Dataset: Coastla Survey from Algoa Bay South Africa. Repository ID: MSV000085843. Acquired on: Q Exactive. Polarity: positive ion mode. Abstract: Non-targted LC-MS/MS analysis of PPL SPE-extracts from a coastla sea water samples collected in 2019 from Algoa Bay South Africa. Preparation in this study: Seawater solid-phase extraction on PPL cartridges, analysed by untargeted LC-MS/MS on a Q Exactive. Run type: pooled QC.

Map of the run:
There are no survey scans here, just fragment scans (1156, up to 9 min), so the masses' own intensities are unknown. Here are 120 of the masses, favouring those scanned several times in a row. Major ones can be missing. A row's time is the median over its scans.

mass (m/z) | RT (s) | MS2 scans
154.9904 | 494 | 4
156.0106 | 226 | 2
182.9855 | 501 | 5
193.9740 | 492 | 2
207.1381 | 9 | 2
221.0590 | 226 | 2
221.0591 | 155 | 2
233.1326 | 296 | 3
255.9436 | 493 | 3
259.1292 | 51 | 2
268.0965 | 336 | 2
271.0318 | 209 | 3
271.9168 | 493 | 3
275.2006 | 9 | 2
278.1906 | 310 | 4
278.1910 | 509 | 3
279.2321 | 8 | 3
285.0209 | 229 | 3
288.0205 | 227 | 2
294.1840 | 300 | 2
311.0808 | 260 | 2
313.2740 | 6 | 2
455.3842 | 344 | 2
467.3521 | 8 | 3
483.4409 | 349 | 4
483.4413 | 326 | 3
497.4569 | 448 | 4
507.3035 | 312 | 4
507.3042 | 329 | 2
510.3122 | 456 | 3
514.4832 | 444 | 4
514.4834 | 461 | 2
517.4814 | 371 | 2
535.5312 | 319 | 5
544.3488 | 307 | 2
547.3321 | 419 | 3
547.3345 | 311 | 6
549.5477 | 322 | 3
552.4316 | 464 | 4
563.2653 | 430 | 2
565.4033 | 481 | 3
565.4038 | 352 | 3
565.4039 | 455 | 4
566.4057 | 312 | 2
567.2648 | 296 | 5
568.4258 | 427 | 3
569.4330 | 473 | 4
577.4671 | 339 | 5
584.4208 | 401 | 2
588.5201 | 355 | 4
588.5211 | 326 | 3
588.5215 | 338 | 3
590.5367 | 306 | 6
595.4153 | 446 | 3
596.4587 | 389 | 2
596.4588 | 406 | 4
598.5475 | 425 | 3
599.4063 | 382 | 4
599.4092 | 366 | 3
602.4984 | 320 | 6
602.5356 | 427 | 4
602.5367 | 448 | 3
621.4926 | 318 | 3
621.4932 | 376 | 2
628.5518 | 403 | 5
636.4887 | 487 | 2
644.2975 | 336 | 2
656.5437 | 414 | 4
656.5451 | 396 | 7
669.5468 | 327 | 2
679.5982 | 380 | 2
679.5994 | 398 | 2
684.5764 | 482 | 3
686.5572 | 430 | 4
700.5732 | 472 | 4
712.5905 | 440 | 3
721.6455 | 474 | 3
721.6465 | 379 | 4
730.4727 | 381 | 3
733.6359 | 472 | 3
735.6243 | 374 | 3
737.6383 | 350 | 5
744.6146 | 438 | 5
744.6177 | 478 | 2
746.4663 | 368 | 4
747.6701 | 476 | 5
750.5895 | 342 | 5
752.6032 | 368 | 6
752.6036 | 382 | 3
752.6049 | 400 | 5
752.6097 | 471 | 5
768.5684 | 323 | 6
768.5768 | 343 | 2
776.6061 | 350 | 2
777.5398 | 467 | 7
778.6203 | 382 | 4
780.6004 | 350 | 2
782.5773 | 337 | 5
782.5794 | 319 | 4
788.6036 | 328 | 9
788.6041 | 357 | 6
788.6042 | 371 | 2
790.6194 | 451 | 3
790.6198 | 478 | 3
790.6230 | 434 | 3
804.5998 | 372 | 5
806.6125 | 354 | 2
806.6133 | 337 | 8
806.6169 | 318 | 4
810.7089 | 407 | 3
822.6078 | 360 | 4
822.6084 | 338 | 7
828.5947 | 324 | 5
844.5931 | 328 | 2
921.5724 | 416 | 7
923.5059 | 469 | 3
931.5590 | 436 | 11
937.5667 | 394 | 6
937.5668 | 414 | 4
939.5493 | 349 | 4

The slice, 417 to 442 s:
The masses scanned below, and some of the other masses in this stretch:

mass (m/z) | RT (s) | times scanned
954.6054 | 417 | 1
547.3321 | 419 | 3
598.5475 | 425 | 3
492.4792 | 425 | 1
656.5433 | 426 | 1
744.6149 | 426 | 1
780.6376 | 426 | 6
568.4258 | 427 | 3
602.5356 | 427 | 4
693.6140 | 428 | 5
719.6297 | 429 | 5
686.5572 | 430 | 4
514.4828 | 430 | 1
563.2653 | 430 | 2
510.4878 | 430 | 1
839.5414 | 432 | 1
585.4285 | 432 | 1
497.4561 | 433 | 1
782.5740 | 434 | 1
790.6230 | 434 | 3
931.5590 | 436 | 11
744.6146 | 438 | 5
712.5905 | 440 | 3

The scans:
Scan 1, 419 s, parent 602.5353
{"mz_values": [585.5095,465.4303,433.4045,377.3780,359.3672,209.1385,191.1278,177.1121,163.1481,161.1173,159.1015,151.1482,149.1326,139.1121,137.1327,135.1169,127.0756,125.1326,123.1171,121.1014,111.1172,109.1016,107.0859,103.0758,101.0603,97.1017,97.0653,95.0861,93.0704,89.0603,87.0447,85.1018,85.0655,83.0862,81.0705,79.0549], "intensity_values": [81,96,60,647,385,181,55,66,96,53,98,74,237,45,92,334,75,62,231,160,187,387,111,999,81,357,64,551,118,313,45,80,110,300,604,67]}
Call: Likely formula C35H68O6 ([M+NH4]+, ion C35H72NO6+). Likely class: Glycerolipids.
Fragment ions:
- 79.0549 C6H7+
- 81.0705 C6H9+
- 83.0862 C6H11+
- 85.0655 C5H9O+
- 85.1018 C6H13+
- 87.0447 C4H7O2+
- 93.0704 C7H9+
- 95.0861 C7H11+
- 97.0653 C6H9O+
- 97.1017 C7H13+
- 101.0603 C5H9O2+
- 103.0758 C5H11O2+
- 107.0859 C8H11+
- 109.1016 C8H13+
- 111.1172 C8H15+
- 121.1014 C9H13+
- 123.1171 C9H15+
- 125.1326 C9H17+
- 127.0756 C7H11O2+
- 135.1169 C10H15+
- 137.1327 C10H17+
- 139.1121 C9H15O+
- 149.1326 C11H17+
- 151.1482 C11H19+
- 159.1015 C8H15O3+
- 161.1173 C8H17O3+
- 163.1481 C12H19+
- 191.1278 C9H19O4+
- 209.1385 C9H21O5+
- 585.5095 C35H69O6+ (NH3 lost)

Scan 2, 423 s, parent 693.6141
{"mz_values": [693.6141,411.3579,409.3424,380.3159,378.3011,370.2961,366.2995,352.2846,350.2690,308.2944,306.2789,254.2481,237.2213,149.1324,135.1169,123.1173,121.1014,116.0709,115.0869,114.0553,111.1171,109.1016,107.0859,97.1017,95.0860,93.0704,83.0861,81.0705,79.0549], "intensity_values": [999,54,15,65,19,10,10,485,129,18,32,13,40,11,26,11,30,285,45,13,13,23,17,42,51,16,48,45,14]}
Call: Ion formula probably C42H81N2O5+. The call may need more than this one scan.
Fragment ions:
- 81.0705 C6H9+
- 83.0861 C6H11+
- 95.0860 C7H11+
- 97.1017 C7H13+
- 109.1016 C8H13+
- 115.0869 C5H11N2O+
- 116.0709 C5H10NO2+
- 121.1014 C9H13+
- 135.1169 C10H15+
- 237.2213 C16H29O+
- 306.2789 C20H36NO+
- 350.2690 C21H36NO3+
- 352.2846 C21H38NO3+
- 380.3159 C23H42NO3+
- 411.3579 C24H47N2O3+
- 693.6141 precursor

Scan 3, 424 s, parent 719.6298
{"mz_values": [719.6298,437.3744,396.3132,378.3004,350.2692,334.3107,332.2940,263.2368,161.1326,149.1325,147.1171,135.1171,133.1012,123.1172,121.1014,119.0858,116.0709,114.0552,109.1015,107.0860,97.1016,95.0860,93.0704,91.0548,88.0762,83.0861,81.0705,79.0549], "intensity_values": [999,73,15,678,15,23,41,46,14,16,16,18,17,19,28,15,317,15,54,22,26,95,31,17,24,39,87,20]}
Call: Ion formula probably C44H83N2O5+.
Fragment ions:
- 81.0705 C6H9+
- 83.0861 C6H11+
- 93.0704 C7H9+
- 95.0860 C7H11+
- 109.1015 C8H13+
- 116.0709 C5H10NO2+
- 121.1014 C9H13+
- 263.2368 C18H31O+
- 332.2940 C22H38NO+
- 378.3004 C23H40NO3+
- 437.3744 C26H49N2O3+
- 719.6298 precursor

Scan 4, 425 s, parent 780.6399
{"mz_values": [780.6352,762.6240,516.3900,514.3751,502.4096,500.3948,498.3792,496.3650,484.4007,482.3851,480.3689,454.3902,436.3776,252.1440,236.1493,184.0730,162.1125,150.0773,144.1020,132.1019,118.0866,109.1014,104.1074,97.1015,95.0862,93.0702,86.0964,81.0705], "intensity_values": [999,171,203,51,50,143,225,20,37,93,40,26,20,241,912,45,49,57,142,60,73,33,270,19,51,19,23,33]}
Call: Low-mass fragments fit 118.0866 C5H12NO2+, 104.1074 C5H14NO+, 95.0862 C7H11+. No confident formula. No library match.

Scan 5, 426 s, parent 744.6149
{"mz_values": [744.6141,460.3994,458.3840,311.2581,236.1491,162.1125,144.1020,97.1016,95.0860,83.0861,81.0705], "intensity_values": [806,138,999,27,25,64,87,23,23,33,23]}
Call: Candidate ion formulas, none certain: C46H82NO6+ 0.79. Assuming C46H82NO6+: fragment formulas: 460.3994 C26H54NO5+, 458.3840 C26H52NO5+, 162.1125 C7H16NO3+. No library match.

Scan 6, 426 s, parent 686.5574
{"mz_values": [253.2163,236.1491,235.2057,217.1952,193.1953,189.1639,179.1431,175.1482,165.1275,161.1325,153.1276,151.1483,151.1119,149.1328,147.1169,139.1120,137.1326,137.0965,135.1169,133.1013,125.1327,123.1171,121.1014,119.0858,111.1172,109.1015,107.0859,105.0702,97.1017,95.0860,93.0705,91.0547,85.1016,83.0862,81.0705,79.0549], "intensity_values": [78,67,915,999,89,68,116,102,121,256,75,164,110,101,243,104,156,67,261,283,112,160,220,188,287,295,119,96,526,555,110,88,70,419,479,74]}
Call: Candidate ion formulas, none certain: C39H76NO8+ 0.83. Top candidate: [M+H]+ of C39H75NO8. Assuming C39H76NO8+: assigned product ions: 253.2163 C16H29O2+, 236.1491 C10H22NO5+, 235.2057 C16H27O+, 217.1952 C16H25+, 193.1953 C14H25+, 189.1639 C14H21+, 179.1431 C12H19O+, 175.1482 C13H19+, 165.1275 C11H17O+, 161.1325 C12H17+, 153.1276 C10H17O+, 151.1483 C11H19+, 151.1119 C10H15O+, 149.1328 C11H17+, 147.1169 C11H15+, 139.1120 C9H15O+, 137.1326 C10H17+, 137.0965 C9H13O+, 135.1169 C10H15+, 133.1013 C10H13+, 125.1327 C9H17+, 123.1171 C9H15+, 121.1014 C9H13+, 119.0858 C9H11+, 111.1172 C8H15+, 109.1015 C8H13+, 107.0859 C8H11+, 105.0702 C8H9+, 97.1017 C7H13+, 95.0860 C7H11+, 93.0705 C7H9+, 91.0547 C7H7+, 85.1016 C6H13+, 83.0862 C6H11+, 81.0705 C6H9+, 79.0549 C6H7+. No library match.

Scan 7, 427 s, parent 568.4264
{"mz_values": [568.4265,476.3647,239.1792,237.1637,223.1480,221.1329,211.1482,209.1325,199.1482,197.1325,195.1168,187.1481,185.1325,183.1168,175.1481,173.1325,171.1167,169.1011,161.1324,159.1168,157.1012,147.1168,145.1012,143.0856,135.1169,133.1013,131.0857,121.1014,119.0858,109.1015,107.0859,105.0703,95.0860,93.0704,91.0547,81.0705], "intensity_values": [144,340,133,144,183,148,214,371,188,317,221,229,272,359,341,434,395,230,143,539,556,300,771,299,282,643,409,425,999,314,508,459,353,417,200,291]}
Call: Low-mass fragments fit 173.1325 C13H17+, 171.1167 C13H15+, 169.1011 C13H13+, 161.1324 C12H17+, 159.1168 C12H15+, 157.1012 C12H13+, 147.1168 C11H15+, 145.1012 C11H13+, 143.0856 C11H11+, 135.1169 C10H15+, 133.1013 C10H13+, 131.0857 C10H11+, 121.1014 C9H13+, 119.0858 C9H11+, 109.1015 C8H13+, 107.0859 C8H11+, 105.0703 C8H9+, 95.0860 C7H11+, 93.0704 C7H9+, 91.0547 C7H7+, 81.0705 C6H9+. Candidate ion formulas, none certain: C38H54N3O+ 0.16. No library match.

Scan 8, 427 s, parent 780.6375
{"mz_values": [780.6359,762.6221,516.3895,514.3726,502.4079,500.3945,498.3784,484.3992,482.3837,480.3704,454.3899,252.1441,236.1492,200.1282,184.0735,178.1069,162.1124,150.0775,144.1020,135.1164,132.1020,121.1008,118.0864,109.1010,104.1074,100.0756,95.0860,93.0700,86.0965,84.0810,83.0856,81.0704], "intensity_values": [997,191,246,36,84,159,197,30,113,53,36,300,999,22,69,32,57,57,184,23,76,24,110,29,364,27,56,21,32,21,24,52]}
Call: Low-mass fragments fit 150.0775 C6H8N5+, 144.1020 C7H14NO2+, 132.1020 C6H14NO2+, 118.0864 C5H12NO2+, 104.1074 C5H14NO+, 95.0860 C7H11+, 81.0704 C6H9+. No confident formula. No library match.

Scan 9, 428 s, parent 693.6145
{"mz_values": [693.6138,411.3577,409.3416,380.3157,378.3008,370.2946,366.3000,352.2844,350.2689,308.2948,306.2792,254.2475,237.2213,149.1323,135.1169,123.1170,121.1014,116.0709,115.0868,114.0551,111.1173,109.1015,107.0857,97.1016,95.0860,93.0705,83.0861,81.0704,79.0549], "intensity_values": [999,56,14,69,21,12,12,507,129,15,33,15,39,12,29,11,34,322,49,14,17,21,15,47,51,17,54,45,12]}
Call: Ion formula probably C42H81N2O5+. The call may need more than this one scan.
Fragment ions:
- 81.0704 C6H9+
- 83.0861 C6H11+
- 95.0860 C7H11+
- 97.1016 C7H13+
- 109.1015 C8H13+
- 115.0868 C5H11N2O+
- 116.0709 C5H10NO2+
- 121.1014 C9H13+
- 135.1169 C10H15+
- 237.2213 C16H29O+
- 306.2792 C20H36NO+
- 350.2689 C21H36NO3+
- 352.2844 C21H38NO3+
- 378.3008 C23H40NO3+
- 380.3157 C23H42NO3+
- 411.3577 C24H47N2O3+
- 693.6138 precursor

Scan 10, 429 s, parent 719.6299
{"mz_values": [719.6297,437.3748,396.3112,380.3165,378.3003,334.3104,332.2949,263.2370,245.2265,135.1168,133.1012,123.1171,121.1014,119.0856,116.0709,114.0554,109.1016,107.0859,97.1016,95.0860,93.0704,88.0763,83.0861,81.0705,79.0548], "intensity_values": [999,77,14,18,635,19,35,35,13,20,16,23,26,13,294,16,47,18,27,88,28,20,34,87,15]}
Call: Ion formula probably C44H83N2O5+.
Fragment ions:
- 81.0705 C6H9+
- 83.0861 C6H11+
- 93.0704 C7H9+
- 95.0860 C7H11+
- 97.1016 C7H13+
- 109.1016 C8H13+
- 116.0709 C5H10NO2+
- 121.1014 C9H13+
- 263.2370 C18H31O+
- 332.2949 C22H38NO+
- 378.3003 C23H40NO3+
- 437.3748 C26H49N2O3+
- 719.6297 precursor

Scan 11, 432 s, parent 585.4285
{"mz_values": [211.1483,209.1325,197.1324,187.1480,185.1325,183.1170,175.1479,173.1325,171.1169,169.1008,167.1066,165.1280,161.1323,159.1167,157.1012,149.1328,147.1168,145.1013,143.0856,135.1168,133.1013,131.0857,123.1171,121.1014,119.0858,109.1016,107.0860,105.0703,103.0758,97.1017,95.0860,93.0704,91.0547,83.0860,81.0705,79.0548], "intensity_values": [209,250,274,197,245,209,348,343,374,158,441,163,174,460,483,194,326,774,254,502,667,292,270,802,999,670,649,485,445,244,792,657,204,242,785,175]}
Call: Likely formula C40H56O3 ([M+H]+, ion C40H57O3+). Likely class: Prenol lipids.
Fragment ions:
- 79.0548 C6H7+
- 81.0705 C6H9+
- 83.0860 C6H11+
- 91.0547 C7H7+
- 93.0704 C7H9+
- 95.0860 C7H11+
- 97.1017 C7H13+
- 103.0758 C5H11O2+
- 105.0703 C8H9+
- 107.0860 C8H11+
- 109.1016 C8H13+
- 119.0858 C9H11+
- 121.1014 C9H13+
- 123.1171 C9H15+
- 131.0857 C10H11+
- 133.1013 C10H13+
- 135.1168 C10H15+
- 143.0856 C11H11+
- 145.1013 C11H13+
- 147.1168 C11H15+
- 149.1328 C11H17+
- 157.1012 C12H13+
- 159.1167 C12H15+
- 161.1323 C12H17+
- 165.1280 C11H17O+
- 167.1066 C10H15O2+
- 169.1008 C13H13+
- 171.1169 C13H15+
- 173.1325 C13H17+
- 175.1479 C13H19+
- 183.1170 C14H15+
- 185.1325 C14H17+
- 187.1480 C14H19+
- 197.1324 C15H17+
- 209.1325 C16H17+
- 211.1483 C16H19+

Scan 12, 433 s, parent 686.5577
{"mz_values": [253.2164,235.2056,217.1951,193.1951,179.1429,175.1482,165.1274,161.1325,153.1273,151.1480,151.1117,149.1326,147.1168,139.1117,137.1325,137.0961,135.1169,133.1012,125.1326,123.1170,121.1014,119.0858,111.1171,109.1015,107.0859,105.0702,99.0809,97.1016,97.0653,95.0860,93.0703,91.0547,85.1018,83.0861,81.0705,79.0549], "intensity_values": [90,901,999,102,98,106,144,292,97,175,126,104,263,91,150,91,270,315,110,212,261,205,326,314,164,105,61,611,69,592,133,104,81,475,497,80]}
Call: Candidate ion formulas, none certain: C39H76NO8+ 0.68. Top candidate: [M+H]+ of C39H75NO8. Assuming C39H76NO8+: assigned ions: 253.2164 C16H29O2+, 235.2056 C16H27O+, 217.1951 C16H25+, 193.1951 C14H25+, 179.1429 C12H19O+, 175.1482 C13H19+, 165.1274 C11H17O+, 161.1325 C12H17+, 153.1273 C10H17O+, 151.1480 C11H19+, 151.1117 C10H15O+, 149.1326 C11H17+, 147.1168 C11H15+, 139.1117 C9H15O+, 137.1325 C10H17+, 137.0961 C9H13O+, 135.1169 C10H15+, 133.1012 C10H13+, 125.1326 C9H17+, 123.1170 C9H15+, 121.1014 C9H13+, 119.0858 C9H11+, 111.1171 C8H15+, 109.1015 C8H13+, 107.0859 C8H11+, 105.0702 C8H9+, 99.0809 C6H11O+, 97.1016 C7H13+, 97.0653 C6H9O+, 95.0860 C7H11+, 93.0703 C7H9+, 91.0547 C7H7+, 85.1018 C6H13+, 83.0861 C6H11+, 81.0705 C6H9+, 79.0549 C6H7+. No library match.

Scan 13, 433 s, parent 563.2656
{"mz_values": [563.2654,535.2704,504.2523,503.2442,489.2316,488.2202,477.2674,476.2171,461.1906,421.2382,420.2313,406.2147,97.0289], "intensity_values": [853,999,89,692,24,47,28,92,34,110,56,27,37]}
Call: Ion formula probably C34H35N4O4+. Likely class: Tetrapyrroles and derivatives.
Fragment ions:
- 503.2442 C32H31N4O2+ (C2H4O2 lost)
- 535.2704 C33H35N4O3+ (CO lost)
- 563.2654 precursor
Candidates for C34H34N4O4 [M+H]+, with the chance of each:
- C=CC1=C(C)c2cc3[nH]c(cc4nc(cc5[nH]c(cc1n2)c(C)c5CCC(=O)O)C(CCOC=O)=C4C)c(C)c3C=C (20%)
- something else (80%)

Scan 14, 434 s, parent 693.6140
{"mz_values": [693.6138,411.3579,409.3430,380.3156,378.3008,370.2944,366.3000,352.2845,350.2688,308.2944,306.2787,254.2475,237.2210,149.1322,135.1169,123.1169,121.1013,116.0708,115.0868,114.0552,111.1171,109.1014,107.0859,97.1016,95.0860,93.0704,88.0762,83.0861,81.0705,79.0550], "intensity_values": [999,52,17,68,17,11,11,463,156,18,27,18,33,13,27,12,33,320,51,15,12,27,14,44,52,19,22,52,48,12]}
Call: Ion formula probably C42H81N2O5+. The call may need more than this one scan.
Fragment ions:
- 81.0705 C6H9+
- 83.0861 C6H11+
- 88.0762 C4H10NO+
- 93.0704 C7H9+
- 95.0860 C7H11+
- 97.1016 C7H13+
- 109.1014 C8H13+
- 115.0868 C5H11N2O+
- 116.0708 C5H10NO2+
- 121.1013 C9H13+
- 135.1169 C10H15+
- 237.2210 C16H29O+
- 306.2787 C20H36NO+
- 350.2688 C21H36NO3+
- 352.2845 C21H38NO3+
- 380.3156 C23H42NO3+
- 411.3579 C24H47N2O3+
- 693.6138 precursor
Candidates for C42H80N2O5 [M+H]+, with the chance of each:
- CCCCCCCCC=CCCCCCCCC(=O)OC(CCCCCCCCCC)CCCCCCCC(=O)NC(CCCN)C(=O)O (4%)
- CCCCCCCCCCCCCCCC(CC(=O)NC(CCCN)C(=O)O)OC(=O)CCCCCCCCCC1CC1CCCCCC (4%)
- CCCCCCCCCC=CCCCCCCCC(=O)OC(CCCCCCCCC)CCCCCCCC(=O)NC(CCCN)C(=O)O (3%)
- something else (89%)

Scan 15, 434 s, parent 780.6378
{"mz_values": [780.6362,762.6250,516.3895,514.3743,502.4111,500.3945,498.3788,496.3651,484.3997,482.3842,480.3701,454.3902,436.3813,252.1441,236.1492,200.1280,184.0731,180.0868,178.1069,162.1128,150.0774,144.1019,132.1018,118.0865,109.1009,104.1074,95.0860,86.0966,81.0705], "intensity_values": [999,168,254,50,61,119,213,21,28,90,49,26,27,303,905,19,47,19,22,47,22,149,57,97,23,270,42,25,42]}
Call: Low-mass fragments fit 162.1128 C7H16NO3+, 118.0865 C5H12NO2+, 104.1074 C5H14NO+. No confident formula. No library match.

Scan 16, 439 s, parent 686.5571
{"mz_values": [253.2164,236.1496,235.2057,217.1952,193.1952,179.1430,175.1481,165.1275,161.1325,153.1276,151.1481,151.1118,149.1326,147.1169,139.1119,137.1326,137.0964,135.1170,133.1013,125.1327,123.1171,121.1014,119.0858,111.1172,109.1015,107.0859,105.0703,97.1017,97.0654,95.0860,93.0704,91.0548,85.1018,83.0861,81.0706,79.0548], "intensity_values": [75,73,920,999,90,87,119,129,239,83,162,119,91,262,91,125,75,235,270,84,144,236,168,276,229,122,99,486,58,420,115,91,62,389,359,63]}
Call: Candidate ion formulas, none certain: C39H76NO8+ 0.85. Top candidate: [M+H]+ of C39H75NO8. Assuming C39H76NO8+: assigned ions: 253.2164 C16H29O2+, 236.1496 C10H22NO5+, 235.2057 C16H27O+, 217.1952 C16H25+, 193.1952 C14H25+, 179.1430 C12H19O+, 175.1481 C13H19+, 165.1275 C11H17O+, 161.1325 C12H17+, 153.1276 C10H17O+, 151.1481 C11H19+, 151.1118 C10H15O+, 149.1326 C11H17+, 147.1169 C11H15+, 139.1119 C9H15O+, 137.1326 C10H17+, 137.0964 C9H13O+, 135.1170 C10H15+, 133.1013 C10H13+, 125.1327 C9H17+, 123.1171 C9H15+, 121.1014 C9H13+, 119.0858 C9H11+, 111.1172 C8H15+, 109.1015 C8H13+, 107.0859 C8H11+, 105.0703 C8H9+, 97.1017 C7H13+, 97.0654 C6H9O+, 95.0860 C7H11+, 93.0704 C7H9+, 91.0548 C7H7+, 85.1018 C6H13+, 83.0861 C6H11+, 81.0706 C6H9+, 79.0548 C6H7+. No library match.

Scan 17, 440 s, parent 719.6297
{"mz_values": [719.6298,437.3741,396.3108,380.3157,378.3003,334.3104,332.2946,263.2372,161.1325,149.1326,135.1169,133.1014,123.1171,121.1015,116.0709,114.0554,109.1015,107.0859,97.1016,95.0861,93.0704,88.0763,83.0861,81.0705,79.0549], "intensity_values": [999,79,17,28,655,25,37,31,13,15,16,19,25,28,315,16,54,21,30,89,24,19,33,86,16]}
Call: Ion formula probably C44H83N2O5+.
Fragment ions:
- 81.0705 C6H9+
- 83.0861 C6H11+
- 95.0861 C7H11+
- 97.1016 C7H13+
- 109.1015 C8H13+
- 116.0709 C5H10NO2+
- 121.1015 C9H13+
- 263.2372 C18H31O+
- 332.2946 C22H38NO+
- 378.3003 C23H40NO3+
- 380.3157 C23H42NO3+
- 437.3741 C26H49N2O3+
- 719.6298 precursor

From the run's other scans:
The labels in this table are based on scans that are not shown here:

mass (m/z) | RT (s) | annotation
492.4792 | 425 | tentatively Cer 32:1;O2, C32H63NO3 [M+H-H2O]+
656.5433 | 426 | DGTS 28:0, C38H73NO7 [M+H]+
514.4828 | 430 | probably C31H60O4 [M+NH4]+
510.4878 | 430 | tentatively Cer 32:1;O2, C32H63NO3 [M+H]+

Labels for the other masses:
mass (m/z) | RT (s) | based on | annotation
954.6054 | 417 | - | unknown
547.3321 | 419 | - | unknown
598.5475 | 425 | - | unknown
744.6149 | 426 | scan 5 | unknown
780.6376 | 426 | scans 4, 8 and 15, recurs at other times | unknown (perhaps background, or a peak's tail)
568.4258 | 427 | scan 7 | unknown
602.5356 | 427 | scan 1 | probably C35H68O6 [M+NH4]+
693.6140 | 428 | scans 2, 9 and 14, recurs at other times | tentatively C42H81N2O5+ (perhaps background, or a peak's tail)
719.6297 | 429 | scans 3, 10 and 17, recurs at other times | tentatively C44H83N2O5+ (perhaps background, or a peak's tail)
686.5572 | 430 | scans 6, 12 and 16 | unknown
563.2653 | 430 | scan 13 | tentatively C34H35N4O4+
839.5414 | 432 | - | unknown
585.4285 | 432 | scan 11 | probably C40H56O3 [M+H]+
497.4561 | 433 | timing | probably [M+H]+ of the molecule that gives 514.4828 (C31H60O4)
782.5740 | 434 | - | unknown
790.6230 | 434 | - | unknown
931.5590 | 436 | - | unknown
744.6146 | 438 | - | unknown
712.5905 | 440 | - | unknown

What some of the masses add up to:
- At 430 s, 2 masses probably come from one molecule, C31H60O4: 514.4828 [M+NH4]+ and 497.4561 [M+H]+.